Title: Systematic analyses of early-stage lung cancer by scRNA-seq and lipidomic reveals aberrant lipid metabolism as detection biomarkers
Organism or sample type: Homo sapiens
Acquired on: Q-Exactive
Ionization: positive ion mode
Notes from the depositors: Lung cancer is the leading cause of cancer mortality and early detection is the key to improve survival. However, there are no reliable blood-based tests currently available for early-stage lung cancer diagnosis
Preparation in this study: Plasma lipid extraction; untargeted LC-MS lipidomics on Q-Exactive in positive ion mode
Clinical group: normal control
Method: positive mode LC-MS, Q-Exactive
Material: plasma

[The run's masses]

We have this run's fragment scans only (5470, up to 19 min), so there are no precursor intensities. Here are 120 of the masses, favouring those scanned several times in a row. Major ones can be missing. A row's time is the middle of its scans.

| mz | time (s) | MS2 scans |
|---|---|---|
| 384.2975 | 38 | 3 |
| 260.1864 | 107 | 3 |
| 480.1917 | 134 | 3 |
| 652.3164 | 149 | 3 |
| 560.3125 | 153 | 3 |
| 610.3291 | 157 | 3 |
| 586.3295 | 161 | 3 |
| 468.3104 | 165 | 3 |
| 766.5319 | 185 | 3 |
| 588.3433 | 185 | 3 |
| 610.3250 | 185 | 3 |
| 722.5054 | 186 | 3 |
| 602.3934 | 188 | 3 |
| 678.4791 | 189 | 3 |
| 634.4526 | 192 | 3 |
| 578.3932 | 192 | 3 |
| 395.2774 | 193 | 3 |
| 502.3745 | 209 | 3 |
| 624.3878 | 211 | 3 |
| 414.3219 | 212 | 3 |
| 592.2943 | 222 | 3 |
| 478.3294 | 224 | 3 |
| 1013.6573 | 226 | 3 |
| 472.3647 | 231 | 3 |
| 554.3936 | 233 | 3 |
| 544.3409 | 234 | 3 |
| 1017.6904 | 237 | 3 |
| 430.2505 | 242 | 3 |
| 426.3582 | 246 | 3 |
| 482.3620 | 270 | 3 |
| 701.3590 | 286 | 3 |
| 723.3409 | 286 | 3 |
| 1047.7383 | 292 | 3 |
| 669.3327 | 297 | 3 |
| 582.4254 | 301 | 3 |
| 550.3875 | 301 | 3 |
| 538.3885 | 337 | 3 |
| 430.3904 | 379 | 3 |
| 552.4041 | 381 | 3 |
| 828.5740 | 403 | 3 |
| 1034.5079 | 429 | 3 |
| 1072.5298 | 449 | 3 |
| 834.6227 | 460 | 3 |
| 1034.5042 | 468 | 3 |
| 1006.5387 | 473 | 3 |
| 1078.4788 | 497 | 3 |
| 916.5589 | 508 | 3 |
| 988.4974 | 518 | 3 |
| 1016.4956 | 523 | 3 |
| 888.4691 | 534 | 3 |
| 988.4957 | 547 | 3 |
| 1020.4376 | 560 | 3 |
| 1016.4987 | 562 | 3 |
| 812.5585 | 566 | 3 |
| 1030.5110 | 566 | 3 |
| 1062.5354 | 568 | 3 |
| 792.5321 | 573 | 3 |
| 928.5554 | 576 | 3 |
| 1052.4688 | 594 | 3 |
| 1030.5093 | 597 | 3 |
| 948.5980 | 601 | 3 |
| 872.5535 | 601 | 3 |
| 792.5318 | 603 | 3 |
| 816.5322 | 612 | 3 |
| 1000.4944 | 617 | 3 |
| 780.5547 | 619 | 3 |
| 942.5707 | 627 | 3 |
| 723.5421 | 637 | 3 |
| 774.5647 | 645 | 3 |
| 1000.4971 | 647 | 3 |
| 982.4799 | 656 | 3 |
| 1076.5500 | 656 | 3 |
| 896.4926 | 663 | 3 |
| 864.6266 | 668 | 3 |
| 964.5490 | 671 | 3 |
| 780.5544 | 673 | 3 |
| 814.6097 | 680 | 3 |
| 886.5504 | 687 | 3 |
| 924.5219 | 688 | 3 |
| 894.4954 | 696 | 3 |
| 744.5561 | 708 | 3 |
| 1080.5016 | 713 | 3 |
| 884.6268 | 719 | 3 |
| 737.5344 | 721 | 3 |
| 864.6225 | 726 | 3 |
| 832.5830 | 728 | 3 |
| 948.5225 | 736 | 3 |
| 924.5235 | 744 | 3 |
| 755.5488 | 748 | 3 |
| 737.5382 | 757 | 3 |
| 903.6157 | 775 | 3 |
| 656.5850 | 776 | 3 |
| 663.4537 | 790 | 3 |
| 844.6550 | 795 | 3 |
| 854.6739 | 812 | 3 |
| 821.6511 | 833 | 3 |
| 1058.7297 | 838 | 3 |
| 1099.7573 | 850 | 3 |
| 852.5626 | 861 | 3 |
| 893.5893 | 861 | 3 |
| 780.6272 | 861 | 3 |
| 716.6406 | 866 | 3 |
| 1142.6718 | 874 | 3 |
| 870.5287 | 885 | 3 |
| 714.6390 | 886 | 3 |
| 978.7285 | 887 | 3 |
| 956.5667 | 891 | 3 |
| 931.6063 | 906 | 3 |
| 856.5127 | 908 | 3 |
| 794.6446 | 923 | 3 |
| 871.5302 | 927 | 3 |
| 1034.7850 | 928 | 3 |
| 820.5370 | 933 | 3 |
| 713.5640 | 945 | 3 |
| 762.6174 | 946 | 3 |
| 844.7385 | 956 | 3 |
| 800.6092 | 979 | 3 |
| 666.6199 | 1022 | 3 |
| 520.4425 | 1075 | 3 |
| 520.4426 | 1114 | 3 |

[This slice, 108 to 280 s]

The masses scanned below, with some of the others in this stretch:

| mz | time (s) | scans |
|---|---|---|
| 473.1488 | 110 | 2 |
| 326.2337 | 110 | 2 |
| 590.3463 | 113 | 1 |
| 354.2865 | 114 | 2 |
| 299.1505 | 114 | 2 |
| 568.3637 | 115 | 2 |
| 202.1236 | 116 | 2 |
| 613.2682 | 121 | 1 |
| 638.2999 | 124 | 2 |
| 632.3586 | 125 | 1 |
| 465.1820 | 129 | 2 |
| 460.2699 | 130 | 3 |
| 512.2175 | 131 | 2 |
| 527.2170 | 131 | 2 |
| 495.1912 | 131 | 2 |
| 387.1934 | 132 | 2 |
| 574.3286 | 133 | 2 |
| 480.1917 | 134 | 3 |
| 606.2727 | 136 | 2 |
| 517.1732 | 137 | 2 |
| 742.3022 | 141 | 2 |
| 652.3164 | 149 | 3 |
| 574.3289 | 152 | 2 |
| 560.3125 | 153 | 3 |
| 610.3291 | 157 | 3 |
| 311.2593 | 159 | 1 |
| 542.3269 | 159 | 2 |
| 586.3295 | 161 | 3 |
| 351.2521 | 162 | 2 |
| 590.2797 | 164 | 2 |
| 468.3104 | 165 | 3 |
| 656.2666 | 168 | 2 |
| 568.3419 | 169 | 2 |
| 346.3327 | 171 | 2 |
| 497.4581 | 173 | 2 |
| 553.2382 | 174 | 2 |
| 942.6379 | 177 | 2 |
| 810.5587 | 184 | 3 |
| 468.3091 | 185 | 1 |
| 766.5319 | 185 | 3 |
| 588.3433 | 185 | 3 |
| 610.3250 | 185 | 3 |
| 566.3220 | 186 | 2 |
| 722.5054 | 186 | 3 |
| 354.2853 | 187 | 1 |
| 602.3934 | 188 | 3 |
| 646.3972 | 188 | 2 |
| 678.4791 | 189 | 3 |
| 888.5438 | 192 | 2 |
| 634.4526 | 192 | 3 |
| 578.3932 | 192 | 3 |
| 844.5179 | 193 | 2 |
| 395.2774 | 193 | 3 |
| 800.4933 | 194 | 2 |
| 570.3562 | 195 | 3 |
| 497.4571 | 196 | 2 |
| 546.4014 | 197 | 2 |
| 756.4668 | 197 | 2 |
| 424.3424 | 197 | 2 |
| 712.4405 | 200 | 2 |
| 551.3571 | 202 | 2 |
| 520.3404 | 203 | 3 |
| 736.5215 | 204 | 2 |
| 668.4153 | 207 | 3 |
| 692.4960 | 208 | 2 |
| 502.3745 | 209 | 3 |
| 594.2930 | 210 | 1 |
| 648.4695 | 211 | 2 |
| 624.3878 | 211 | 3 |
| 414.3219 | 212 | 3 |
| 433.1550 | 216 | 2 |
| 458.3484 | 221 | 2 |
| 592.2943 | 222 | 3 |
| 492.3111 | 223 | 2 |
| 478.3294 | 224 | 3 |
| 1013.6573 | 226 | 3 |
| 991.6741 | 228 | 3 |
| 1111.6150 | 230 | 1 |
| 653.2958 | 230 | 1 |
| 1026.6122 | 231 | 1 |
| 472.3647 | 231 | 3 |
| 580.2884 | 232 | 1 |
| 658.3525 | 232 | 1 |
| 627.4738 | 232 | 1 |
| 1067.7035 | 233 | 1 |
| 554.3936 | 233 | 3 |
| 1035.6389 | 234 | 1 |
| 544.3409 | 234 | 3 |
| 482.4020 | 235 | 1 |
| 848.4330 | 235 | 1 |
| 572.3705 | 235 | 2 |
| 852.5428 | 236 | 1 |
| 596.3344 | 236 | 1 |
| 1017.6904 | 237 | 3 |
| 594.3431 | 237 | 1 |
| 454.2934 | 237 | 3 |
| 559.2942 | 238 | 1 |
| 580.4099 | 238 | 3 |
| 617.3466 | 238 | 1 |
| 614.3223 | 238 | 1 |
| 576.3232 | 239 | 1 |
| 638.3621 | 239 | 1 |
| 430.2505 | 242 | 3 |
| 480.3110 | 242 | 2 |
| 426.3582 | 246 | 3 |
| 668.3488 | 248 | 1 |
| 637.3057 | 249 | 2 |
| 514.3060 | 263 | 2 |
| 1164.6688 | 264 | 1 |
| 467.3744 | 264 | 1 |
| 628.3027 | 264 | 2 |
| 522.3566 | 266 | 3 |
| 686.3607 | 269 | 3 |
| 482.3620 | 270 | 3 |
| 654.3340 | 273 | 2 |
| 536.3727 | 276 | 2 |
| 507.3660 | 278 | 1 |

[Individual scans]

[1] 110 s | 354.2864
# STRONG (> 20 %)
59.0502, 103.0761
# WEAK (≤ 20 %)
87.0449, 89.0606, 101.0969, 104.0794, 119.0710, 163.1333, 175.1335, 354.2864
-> Likely formula C17H36O6 ([M+NH4]+, ion C17H40NO6+).
Chance of each structure for C17H36O6 [M+NH4]+:
  0.42 CCCCOCCOCCOCOCCOCCOCCCC
  0.58 other
Fragment ions:
  59.0502 C3H7O+
  87.0449 C4H7O2+
  103.0761 C5H11O2+
  175.1335 C9H19O3+
  354.2864 C17H40NO6+ precursor

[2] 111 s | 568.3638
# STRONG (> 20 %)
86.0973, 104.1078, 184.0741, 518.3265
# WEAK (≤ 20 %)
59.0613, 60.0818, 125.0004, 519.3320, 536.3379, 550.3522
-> Likely formula C27H54NO9P ([M+H]+, ion C27H55NO9P+).
Chance of each structure for C27H54NO9P [M+H]+:
  0.14 COC(=O)CCCCCCCCCCCCCCCCC(=O)OCC(O)COP(=O)([O-])OCC[N+](C)(C)C (in silico)
  0.86 other
Fragment ions:
  60.0818 C3H10N+
  86.0973 C5H12N+
  104.1078 C5H14NO+
  125.0004 C2H6O4P+
  518.3265 C26H49NO7P+
  536.3379 C26H51NO8P+ (CH4O lost)
  550.3522 C27H53NO8P+ (H2O lost)

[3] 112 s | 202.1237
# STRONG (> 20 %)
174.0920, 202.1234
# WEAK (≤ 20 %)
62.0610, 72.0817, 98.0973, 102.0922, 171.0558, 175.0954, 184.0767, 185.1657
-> Ion formula probably C13H16NO+.
Chance of each structure for C13H15NO [M+H]+:
  0.37 6-ethoxy-2,4-dimethylquinoline, CCOc1ccc2nc(C)cc(C)c2c1
  0.63 other
Fragment ions:
  62.0610 C2H8NO+
  72.0817 C4H10N+
  98.0973 C6H12N+
  102.0922 C5H12NO+
  174.0920 C11H12NO+ (C2H4 lost)
  202.1234 C13H16NO+ precursor

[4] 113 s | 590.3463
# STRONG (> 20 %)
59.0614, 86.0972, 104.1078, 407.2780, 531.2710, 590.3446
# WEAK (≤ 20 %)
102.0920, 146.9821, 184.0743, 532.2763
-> Elutes with scan 2, and together they fit one molecule, C27H54NO9P, as [M+H]+ there and [M+Na]+ here. A weak lead: PC 19:0;O, C27H54NO9P, [M+Na]+.
Fragment ions:
  86.0972 C5H12N+
  102.0920 C5H12NO+
  104.1078 C5H14NO+
  146.9821 C2H5NaO4P+
  407.2780 C22H40NaO5+
  531.2710 C24H45NaO9P+ (C3H9N lost)
  590.3446 C27H54NNaO9P+ precursor

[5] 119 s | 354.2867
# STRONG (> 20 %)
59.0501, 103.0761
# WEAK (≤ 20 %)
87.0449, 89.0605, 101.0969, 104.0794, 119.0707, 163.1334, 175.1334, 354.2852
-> Likely formula C17H36O6 ([M+NH4]+, ion C17H40NO6+).
Chance of each structure for C17H36O6 [M+NH4]+:
  0.42 CCCCOCCOCCOCOCCOCCOCCCC
  0.58 other
Fragment ions:
  59.0501 C3H7O+
  87.0449 C4H7O2+
  103.0761 C5H11O2+
  175.1334 C9H19O3+
  354.2852 C17H40NO6+ precursor

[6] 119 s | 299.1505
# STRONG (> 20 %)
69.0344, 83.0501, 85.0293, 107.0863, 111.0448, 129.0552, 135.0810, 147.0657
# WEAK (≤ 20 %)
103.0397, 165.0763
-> Likely formula C15H22O6 ([M+H]+, ion C15H23O6+).
Chance of each structure for C15H22O6 [M+H]+:
  0.14 Cc1ccc(C2OCC(O)C(C(O)C(O)CO)O2)cc1C
  0.11 Cc1ccc(C2OC(CO)C(O)C(C(O)CO)O2)cc1C
  0.05 Cc1ccc(C2OCC(O)C(C(O)C(O)CO)O2)c(C)c1
  0.70 other
Fragment ions:
  69.0344 C4H5O+
  83.0501 C5H7O+
  85.0293 C4H5O2+
  103.0397 C4H7O3+
  107.0863 C8H11+
  111.0448 C6H7O2+
  129.0552 C6H9O3+
  135.0810 C9H11O+
  147.0657 C6H11O4+
  165.0763 C6H13O5+

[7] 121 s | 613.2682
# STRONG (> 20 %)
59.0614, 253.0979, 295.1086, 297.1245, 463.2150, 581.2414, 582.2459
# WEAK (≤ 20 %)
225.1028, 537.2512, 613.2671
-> Likely formula C34H36N4O7 ([M+H]+, ion C34H37N4O7+).
Fragment ions:
  59.0614 C2H7N2+
  225.1028 C14H13N2O+
  253.0979 C15H13N2O2+
  295.1086 C17H15N2O3+
  297.1245 C17H17N2O3+
  537.2512 C32H33N4O4+ (C2H4O3 lost)
  581.2414 C33H33N4O6+ (CH4O lost)
  613.2671 C34H37N4O7+ precursor

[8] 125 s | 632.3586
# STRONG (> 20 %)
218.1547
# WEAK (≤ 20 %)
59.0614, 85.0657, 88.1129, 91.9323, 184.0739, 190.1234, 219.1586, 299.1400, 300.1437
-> Ion formula probably C39H46N5O3+.
Fragment ions:
  59.0614 C2H7N2+
  218.1547 C14H20NO+
  299.1400 C17H19N2O3+

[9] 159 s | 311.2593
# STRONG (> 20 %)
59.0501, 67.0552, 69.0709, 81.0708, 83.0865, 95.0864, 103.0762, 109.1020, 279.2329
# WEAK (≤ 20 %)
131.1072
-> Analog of FA 18:2; mass difference +30.0106, +CH2O. Likely C19H34O3, observed as [M+H]+. The link is tentative.
Fragment ions:
  59.0501 C3H7O+
  67.0552 C5H7+
  69.0709 C5H9+
  81.0708 C6H9+
  83.0865 C6H11+
  95.0864 C7H11+
  103.0762 C5H11O2+
  109.1020 C8H13+

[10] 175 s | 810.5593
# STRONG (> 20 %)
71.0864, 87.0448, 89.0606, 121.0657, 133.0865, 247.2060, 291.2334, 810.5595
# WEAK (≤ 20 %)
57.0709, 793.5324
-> Likely formula C41H76O14 ([M+NH4]+, ion C41H80NO14+).
Chance of each structure for C41H76O14 [M+NH4]+:
  0.46 CCCCCCCCCc1ccc(OCCOCCOCCOCCOCCOCCOCCOCCOCCOCCOCCOCCOCCO)cc1
  0.07 CCCCCCC(C)(C)c1ccc(OCCOCCOCCOCCOCCOCCOCCOCCOCCOCCOCCOCCOCCO)cc1
  0.05 CCC(C)CCC(CC)c1ccc(OCCOCCOCCOCCOCCOCCOCCOCCOCCOCCOCCOCCOCCO)cc1
  0.04 CCCCCC(C)(CC)c1ccc(OCCOCCOCCOCCOCCOCCOCCOCCOCCOCCOCCOCCOCCO)cc1
  0.38 other
Fragment ions:
  57.0709 C4H9+
  71.0864 C5H11+
  87.0448 C4H7O2+
  89.0606 C4H9O2+
  121.0657 C8H9O+
  133.0865 C6H13O3+
  247.2060 C17H27O+
  291.2334 C19H31O2+
  793.5324 C41H77O14+ (NH3 lost)
  810.5595 C41H80NO14+ precursor

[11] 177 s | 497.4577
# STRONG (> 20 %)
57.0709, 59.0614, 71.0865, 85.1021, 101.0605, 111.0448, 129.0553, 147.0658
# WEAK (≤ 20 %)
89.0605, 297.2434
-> Composition C31H61O4+; not identified further.
Fragment ions:
  57.0709 C4H9+
  71.0865 C5H11+
  85.1021 C6H13+
  101.0605 C5H9O2+
  111.0448 C6H7O2+
  129.0553 C6H9O3+
  147.0658 C6H11O4+
  297.2434 C18H33O3+

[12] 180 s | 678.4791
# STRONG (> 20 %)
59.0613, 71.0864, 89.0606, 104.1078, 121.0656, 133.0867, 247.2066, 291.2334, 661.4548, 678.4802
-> Composition C35H68NO11+; not identified further.
Fragment ions:
  71.0864 C5H11+
  89.0606 C4H9O2+
  121.0656 C8H9O+
  133.0867 C6H13O3+
  247.2066 C17H27O+
  291.2334 C19H31O2+
  661.4548 C35H65O11+ (NH3 lost)
  678.4802 C35H68NO11+ precursor

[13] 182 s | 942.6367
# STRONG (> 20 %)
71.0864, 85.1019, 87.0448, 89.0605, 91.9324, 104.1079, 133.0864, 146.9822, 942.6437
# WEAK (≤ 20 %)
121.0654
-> Composition C47H92NO17+; not identified further.
Fragment ions:
  71.0864 C5H11+
  85.1019 C6H13+
  87.0448 C4H7O2+
  89.0605 C4H9O2+
  121.0654 C8H9O+
  133.0864 C6H13O3+
  942.6437 C47H92NO17+ precursor

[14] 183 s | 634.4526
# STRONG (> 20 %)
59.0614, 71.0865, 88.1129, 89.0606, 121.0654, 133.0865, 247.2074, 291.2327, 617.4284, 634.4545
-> Composition C33H64NO10+; not identified further.
Fragment ions:
  71.0865 C5H11+
  89.0606 C4H9O2+
  121.0654 C8H9O+
  133.0865 C6H13O3+
  247.2074 C17H27O+
  291.2327 C19H31O2+
  617.4284 C33H61O10+ (NH3 lost)
  634.4545 C33H64NO10+ precursor

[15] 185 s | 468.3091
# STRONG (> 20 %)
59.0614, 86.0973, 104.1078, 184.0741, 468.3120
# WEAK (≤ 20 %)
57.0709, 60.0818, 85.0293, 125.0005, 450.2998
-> LPC 14:0, C22H46NO7P, [M+H]+; lysophosphatidylcholine by its class-specific fragments.
Fragment ions:
  57.0709 C4H9+
  60.0818 C3H10N+
  85.0293 C4H5O2+
  86.0973 C5H12N+
  104.1078 C5H14NO+
  125.0005 C2H6O4P+
  450.2998 C22H45NO6P+ (H2O lost)
  468.3120 C22H47NO7P+ precursor

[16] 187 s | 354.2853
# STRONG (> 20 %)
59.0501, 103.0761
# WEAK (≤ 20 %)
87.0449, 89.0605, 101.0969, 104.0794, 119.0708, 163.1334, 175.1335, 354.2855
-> Likely formula C17H36O6 ([M+NH4]+, ion C17H40NO6+).
Chance of each structure for C17H36O6 [M+NH4]+:
  0.42 CCCCOCCOCCOCOCCOCCOCCCC
  0.58 other
Fragment ions:
  59.0501 C3H7O+
  87.0449 C4H7O2+
  103.0761 C5H11O2+
  175.1335 C9H19O3+
  354.2855 C17H40NO6+ precursor

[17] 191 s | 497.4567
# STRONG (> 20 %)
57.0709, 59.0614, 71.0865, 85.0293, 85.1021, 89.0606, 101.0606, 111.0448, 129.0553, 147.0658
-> Composition C31H61O4+; not identified further.
Fragment ions:
  57.0709 C4H9+
  71.0865 C5H11+
  85.0293 C4H5O2+
  85.1021 C6H13+
  101.0606 C5H9O2+
  111.0448 C6H7O2+
  129.0553 C6H9O3+
  147.0658 C6H11O4+

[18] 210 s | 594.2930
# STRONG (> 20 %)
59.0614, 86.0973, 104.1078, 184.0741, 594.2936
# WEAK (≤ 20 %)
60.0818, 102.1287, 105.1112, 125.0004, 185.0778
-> Small ions: 104.1078 C5H14NO+, 86.0973 C5H12N+, 60.0818 C3H10N+, 59.0614 C2H7N2+.

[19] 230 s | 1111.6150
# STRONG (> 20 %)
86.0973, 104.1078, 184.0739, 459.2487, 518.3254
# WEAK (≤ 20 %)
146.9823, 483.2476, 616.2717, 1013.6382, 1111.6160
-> Small ions: 104.1078 C5H14NO+, 86.0973 C5H12N+.

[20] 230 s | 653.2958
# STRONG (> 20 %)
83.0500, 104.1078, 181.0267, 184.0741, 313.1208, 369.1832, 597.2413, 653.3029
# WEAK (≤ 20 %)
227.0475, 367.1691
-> Small ions: 104.1078 C5H14NO+.

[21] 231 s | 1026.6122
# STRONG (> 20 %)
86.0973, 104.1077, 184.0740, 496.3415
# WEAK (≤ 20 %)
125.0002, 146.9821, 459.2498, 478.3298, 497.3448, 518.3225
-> Small ions: 104.1077 C5H14NO+, 86.0973 C5H12N+.

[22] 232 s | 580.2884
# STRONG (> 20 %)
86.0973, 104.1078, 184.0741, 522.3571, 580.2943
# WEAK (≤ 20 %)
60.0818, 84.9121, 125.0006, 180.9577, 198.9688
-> Small ions: 104.1078 C5H14NO+, 86.0973 C5H12N+, 60.0818 C3H10N+.

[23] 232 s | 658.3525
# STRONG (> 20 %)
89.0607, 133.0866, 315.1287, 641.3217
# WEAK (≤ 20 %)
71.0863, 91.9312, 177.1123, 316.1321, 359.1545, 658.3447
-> Small ions: 89.0607 C4H9O2+, 71.0863 C5H11+.

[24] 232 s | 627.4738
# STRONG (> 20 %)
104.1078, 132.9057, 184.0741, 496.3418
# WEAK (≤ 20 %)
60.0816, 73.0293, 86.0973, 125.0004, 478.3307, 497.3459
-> Likely formula C31H64NO8P ([M+NH4]+, ion C31H68N2O8P+).
Chance of each structure for C31H64NO8P [M+NH4]+:
  0.07 CCCCCCCCCCCCCCCC(=O)OCC(COP(=O)([O-])OCC[N+](C)(C)C)OC(O)CCCCCC (in silico)
  0.06 CCCCCCCCCCCCCCCC(=O)OCC(COP(=O)([O-])OCC[N+](C)(C)C)OCCCCCCCO (in silico)
  0.87 other
Fragment ions:
  60.0816 C3H10N+
  73.0293 C3H5O2+
  86.0973 C5H12N+
  104.1078 C5H14NO+
  125.0004 C2H6O4P+
  496.3418 C24H51NO7P+

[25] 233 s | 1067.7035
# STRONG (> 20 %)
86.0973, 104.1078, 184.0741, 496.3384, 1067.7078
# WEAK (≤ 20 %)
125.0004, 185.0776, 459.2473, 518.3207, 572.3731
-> Small ions: 104.1078 C5H14NO+, 86.0973 C5H12N+.

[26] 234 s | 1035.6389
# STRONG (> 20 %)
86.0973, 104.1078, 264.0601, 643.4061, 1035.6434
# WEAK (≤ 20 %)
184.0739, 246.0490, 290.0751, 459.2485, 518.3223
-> Small ions: 104.1078 C5H14NO+, 86.0973 C5H12N+.

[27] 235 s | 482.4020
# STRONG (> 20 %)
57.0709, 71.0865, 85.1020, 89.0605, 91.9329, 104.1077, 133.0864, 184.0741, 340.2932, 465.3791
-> Neutral losses: NH3 to 465.3791. Small ions: 104.1077 C5H14NO+, 89.0605 C4H9O2+, 85.1020 C6H13+, 71.0865 C5H11+, 57.0709 C4H9+.

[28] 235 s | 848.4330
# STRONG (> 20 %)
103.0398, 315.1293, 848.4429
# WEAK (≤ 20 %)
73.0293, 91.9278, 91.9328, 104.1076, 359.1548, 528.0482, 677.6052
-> Small ions: 104.1076 C5H14NO+, 103.0398 C4H7O3+.

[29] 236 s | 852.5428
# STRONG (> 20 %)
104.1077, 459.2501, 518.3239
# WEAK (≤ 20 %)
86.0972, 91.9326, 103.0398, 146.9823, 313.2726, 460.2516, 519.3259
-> Small ions: 104.1077 C5H14NO+, 103.0398 C4H7O3+, 86.0972 C5H12N+.

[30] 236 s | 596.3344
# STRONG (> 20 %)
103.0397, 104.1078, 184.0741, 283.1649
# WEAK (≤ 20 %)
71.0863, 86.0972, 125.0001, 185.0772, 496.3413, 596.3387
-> Small ions: 104.1078 C5H14NO+, 103.0397 C4H7O3+, 86.0972 C5H12N+, 71.0863 C5H11+.

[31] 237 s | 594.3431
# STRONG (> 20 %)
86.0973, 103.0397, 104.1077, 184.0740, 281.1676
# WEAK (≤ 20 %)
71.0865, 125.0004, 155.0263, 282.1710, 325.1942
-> Small ions: 104.1077 C5H14NO+, 103.0397 C4H7O3+, 86.0973 C5H12N+, 71.0865 C5H11+.

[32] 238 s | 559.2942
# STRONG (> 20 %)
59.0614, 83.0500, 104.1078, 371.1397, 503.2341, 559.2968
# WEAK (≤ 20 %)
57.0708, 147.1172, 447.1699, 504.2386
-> Neutral losses: C4H8 to 503.2341. Small ions: 104.1078 C5H14NO+, 59.0614 C2H7N2+, 57.0708 C4H9+.

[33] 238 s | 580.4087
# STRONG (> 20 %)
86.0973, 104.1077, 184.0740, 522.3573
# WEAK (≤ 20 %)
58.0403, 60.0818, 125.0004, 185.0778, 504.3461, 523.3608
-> Ion formula probably C28H59N3O7P+.
Fragment ions:
  60.0818 C3H10N+
  86.0973 C5H12N+
  104.1077 C5H14NO+
  125.0004 C2H6O4P+
  504.3461 C26H51NO6P+ (C2H8N2O lost)
  522.3573 C26H53NO7P+ (C2H6N2 lost)

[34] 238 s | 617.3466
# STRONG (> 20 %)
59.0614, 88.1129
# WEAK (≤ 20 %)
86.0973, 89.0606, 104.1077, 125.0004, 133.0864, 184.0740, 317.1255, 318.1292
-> Small ions: 104.1077 C5H14NO+, 88.1129 C5H14N+, 86.0973 C5H12N+, 59.0614 C2H7N2+.

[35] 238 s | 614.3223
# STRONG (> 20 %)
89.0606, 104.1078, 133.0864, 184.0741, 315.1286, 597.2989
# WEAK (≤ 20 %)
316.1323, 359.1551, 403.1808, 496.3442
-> Neutral losses: NH3 to 597.2989. Small ions: 104.1078 C5H14NO+, 89.0606 C4H9O2+.

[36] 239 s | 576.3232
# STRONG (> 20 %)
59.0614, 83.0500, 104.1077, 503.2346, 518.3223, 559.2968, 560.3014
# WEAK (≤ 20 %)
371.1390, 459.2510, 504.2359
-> Neutral losses: NH3 to 559.2968. Small ions: 104.1077 C5H14NO+, 59.0614 C2H7N2+.

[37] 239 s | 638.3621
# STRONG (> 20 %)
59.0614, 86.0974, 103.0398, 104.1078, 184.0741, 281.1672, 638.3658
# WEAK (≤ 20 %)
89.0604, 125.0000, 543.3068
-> Small ions: 104.1078 C5H14NO+, 103.0398 C4H7O3+, 89.0604 C4H9O2+, 86.0974 C5H12N+, 59.0614 C2H7N2+.

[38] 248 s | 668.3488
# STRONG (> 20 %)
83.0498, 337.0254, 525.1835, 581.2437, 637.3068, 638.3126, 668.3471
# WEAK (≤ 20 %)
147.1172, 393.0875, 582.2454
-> Ion C36H43FN9O3+; neutral C36H42FN9O3, RDBE 20; structure open.
Fragment ions:
  83.0498 C5H7O+
  147.1172 C11H15+
  525.1835 C27H22FN8O3+
  581.2437 C31H30FN8O3+ (C5H13N lost)
  637.3068 C35H38FN8O3+ (CH5N lost)
  668.3471 C36H43FN9O3+ precursor

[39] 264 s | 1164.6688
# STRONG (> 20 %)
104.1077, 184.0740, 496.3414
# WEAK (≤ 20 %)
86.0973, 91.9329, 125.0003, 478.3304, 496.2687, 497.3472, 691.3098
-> Small ions: 104.1077 C5H14NO+, 86.0973 C5H12N+.

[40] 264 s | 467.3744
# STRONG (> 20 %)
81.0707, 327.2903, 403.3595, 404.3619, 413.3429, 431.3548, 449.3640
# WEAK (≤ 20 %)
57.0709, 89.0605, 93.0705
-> Ion formula probably C28H51O5+.
Fragment ions:
  57.0709 C4H9+
  81.0707 C6H9+
  93.0705 C7H9+
  327.2903 C20H39O3+
  403.3595 C27H47O2+ (CH2O2 + H2O lost)
  413.3429 C28H45O2+ (3 H2O lost)
  431.3548 C28H47O3+ (2 H2O lost)
  449.3640 C28H49O4+ (H2O lost)

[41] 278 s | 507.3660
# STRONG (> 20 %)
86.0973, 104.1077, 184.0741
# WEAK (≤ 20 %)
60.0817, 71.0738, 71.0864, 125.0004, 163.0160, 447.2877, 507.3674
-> Ion formula probably C26H53NO6P+. What was isolated is the M+1 isotope of that ion.

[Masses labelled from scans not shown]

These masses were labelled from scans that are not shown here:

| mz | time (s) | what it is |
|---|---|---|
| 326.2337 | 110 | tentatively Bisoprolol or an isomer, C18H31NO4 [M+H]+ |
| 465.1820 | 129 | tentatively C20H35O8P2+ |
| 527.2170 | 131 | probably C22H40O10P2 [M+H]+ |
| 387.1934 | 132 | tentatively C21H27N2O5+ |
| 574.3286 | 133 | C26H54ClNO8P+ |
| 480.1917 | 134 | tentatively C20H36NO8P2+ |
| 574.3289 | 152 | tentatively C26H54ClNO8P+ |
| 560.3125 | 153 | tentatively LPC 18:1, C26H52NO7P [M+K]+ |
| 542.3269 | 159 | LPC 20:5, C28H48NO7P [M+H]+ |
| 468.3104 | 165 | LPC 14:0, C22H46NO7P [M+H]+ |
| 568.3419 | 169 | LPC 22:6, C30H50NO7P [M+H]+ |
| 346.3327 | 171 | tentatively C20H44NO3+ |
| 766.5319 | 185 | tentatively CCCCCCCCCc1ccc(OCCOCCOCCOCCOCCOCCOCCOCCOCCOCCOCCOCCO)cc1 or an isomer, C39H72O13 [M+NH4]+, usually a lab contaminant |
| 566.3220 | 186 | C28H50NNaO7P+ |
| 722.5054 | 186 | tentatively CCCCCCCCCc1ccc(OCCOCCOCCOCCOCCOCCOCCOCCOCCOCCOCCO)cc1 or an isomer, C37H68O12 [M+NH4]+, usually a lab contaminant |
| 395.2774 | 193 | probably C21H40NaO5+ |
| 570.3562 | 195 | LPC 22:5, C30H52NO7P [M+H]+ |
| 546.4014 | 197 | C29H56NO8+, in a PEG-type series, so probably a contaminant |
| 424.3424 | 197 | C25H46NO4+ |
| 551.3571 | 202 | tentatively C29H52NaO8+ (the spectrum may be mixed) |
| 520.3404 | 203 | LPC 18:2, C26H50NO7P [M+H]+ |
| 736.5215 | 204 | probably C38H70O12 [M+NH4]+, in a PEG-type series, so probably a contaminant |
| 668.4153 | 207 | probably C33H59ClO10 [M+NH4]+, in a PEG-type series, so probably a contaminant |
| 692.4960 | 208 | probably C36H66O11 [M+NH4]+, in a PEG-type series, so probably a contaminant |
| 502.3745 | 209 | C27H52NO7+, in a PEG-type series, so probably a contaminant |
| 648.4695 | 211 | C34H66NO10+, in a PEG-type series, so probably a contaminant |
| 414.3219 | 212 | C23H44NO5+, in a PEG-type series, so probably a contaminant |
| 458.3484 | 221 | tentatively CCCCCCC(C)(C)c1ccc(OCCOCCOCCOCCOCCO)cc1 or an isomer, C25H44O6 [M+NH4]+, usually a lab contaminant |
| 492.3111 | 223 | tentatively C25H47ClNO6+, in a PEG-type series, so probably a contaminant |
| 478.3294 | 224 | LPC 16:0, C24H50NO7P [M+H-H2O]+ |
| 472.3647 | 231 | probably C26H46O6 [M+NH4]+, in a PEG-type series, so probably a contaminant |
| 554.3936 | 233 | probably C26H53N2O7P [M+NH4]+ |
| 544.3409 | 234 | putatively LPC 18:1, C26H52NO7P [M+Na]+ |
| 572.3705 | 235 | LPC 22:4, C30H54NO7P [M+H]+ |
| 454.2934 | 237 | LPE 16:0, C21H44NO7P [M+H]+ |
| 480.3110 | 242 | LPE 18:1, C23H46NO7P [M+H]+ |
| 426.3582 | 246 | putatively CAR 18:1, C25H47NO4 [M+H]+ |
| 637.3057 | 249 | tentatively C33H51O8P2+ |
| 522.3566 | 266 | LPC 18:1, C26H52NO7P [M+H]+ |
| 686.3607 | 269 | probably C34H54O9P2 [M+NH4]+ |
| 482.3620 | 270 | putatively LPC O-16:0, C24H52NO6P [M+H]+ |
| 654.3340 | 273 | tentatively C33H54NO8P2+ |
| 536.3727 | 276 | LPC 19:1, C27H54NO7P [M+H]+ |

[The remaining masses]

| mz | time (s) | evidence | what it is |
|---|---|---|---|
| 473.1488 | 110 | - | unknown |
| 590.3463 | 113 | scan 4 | tentatively PC 19:0;O, C27H54NO9P [M+Na]+ |
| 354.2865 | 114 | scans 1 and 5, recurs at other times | probably C17H36O6 [M+NH4]+ (perhaps background, or a peak's tail) |
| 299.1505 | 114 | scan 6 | probably C15H22O6 [M+H]+ |
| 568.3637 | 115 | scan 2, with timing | probably [M+H]+ of the molecule that gives 590.3463 (tentatively PC 19:0;O) |
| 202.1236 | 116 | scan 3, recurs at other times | tentatively C13H16NO+ (perhaps background, or a peak's tail) |
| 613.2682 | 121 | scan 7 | probably C34H36N4O7 [M+H]+ |
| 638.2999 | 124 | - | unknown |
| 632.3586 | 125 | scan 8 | tentatively C39H46N5O3+ |
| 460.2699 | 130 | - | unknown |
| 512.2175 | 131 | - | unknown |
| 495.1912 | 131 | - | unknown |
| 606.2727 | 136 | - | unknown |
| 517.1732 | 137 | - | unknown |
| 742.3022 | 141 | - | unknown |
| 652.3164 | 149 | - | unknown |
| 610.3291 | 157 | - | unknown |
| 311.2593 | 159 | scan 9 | probably C19H34O3 [M+H]+ |
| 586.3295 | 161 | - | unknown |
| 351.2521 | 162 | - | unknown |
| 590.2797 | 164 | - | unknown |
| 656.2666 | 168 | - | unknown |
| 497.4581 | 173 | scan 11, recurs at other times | C31H61O4+ (perhaps background, or a peak's tail) |
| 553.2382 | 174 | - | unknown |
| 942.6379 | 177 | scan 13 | C47H92NO17+, in a PEG-type series, so probably a contaminant |
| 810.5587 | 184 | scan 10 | probably C41H76O14 [M+NH4]+, in a PEG-type series, so probably a contaminant |
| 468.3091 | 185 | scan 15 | LPC 14:0, C22H46NO7P [M+H]+ |
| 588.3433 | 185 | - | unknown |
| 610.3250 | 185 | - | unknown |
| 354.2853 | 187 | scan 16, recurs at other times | probably C17H36O6 [M+NH4]+ (perhaps background, or a peak's tail) |
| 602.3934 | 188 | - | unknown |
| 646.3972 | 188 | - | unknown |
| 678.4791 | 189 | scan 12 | C35H68NO11+, in a PEG-type series, so probably a contaminant |
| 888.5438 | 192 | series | probably a PEG-type polymer or detergent, one of a series with steps of C2H4O |
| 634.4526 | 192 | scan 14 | C33H64NO10+, in a PEG-type series, so probably a contaminant |
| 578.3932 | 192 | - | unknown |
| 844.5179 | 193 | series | probably a PEG-type polymer or detergent, one of a series with steps of C2H4O |
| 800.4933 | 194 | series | probably a PEG-type polymer or detergent, one of a series with steps of C2H4O |
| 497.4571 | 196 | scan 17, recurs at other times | C31H61O4+ (perhaps background, or a peak's tail) |
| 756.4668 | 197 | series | probably a PEG-type polymer or detergent, one of a series with steps of C2H4O |
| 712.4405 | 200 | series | probably a PEG-type polymer or detergent, one of a series with steps of C2H4O |
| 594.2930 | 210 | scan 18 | unknown |
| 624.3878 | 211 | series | probably a PEG-type polymer or detergent, one of a series with steps of C2H4O |
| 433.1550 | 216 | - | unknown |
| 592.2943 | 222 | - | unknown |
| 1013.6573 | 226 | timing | probably [2M+Na]+ of the molecule that gives 478.3294 (LPC 16:0) |
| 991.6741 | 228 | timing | probably [2M+H]+ of the molecule that gives 478.3294 (LPC 16:0) |
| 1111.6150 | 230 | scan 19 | unknown |
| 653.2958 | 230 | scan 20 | unknown |
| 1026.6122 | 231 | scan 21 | unknown |
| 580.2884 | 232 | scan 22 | unknown |
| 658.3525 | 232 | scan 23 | unknown |
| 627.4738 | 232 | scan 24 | probably C31H64NO8P [M+NH4]+ |
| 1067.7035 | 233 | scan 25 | unknown |
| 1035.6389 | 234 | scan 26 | unknown |
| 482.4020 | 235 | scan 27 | unknown |
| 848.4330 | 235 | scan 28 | unknown |
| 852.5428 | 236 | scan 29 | unknown |
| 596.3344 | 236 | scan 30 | unknown |
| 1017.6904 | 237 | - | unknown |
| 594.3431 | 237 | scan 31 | unknown |
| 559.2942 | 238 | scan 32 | unknown |
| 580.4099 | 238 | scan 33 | tentatively C28H59N3O7P+ |
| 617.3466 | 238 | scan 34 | unknown |
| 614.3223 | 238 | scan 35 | unknown |
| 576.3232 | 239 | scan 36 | unknown |
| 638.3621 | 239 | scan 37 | unknown |
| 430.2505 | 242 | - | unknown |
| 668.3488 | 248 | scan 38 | C36H43FN9O3+ |
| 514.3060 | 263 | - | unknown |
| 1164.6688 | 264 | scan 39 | unknown |
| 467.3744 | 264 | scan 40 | tentatively C28H51O5+ |
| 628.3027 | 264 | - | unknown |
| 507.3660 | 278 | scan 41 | perhaps an isotope peak of C26H53NO6P+ |

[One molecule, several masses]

- At 113 s, 2 masses probably come from one molecule, tentatively PC 19:0;O (C27H54NO9P): 590.3463 [M+Na]+ and 568.3637 [M+H]+.
- At 224 s, 3 masses probably come from one molecule, LPC 16:0 (C24H50NO7P): 478.3294 [M+H-H2O]+, 991.6741 [2M+H]+ and 1013.6573 [2M+Na]+.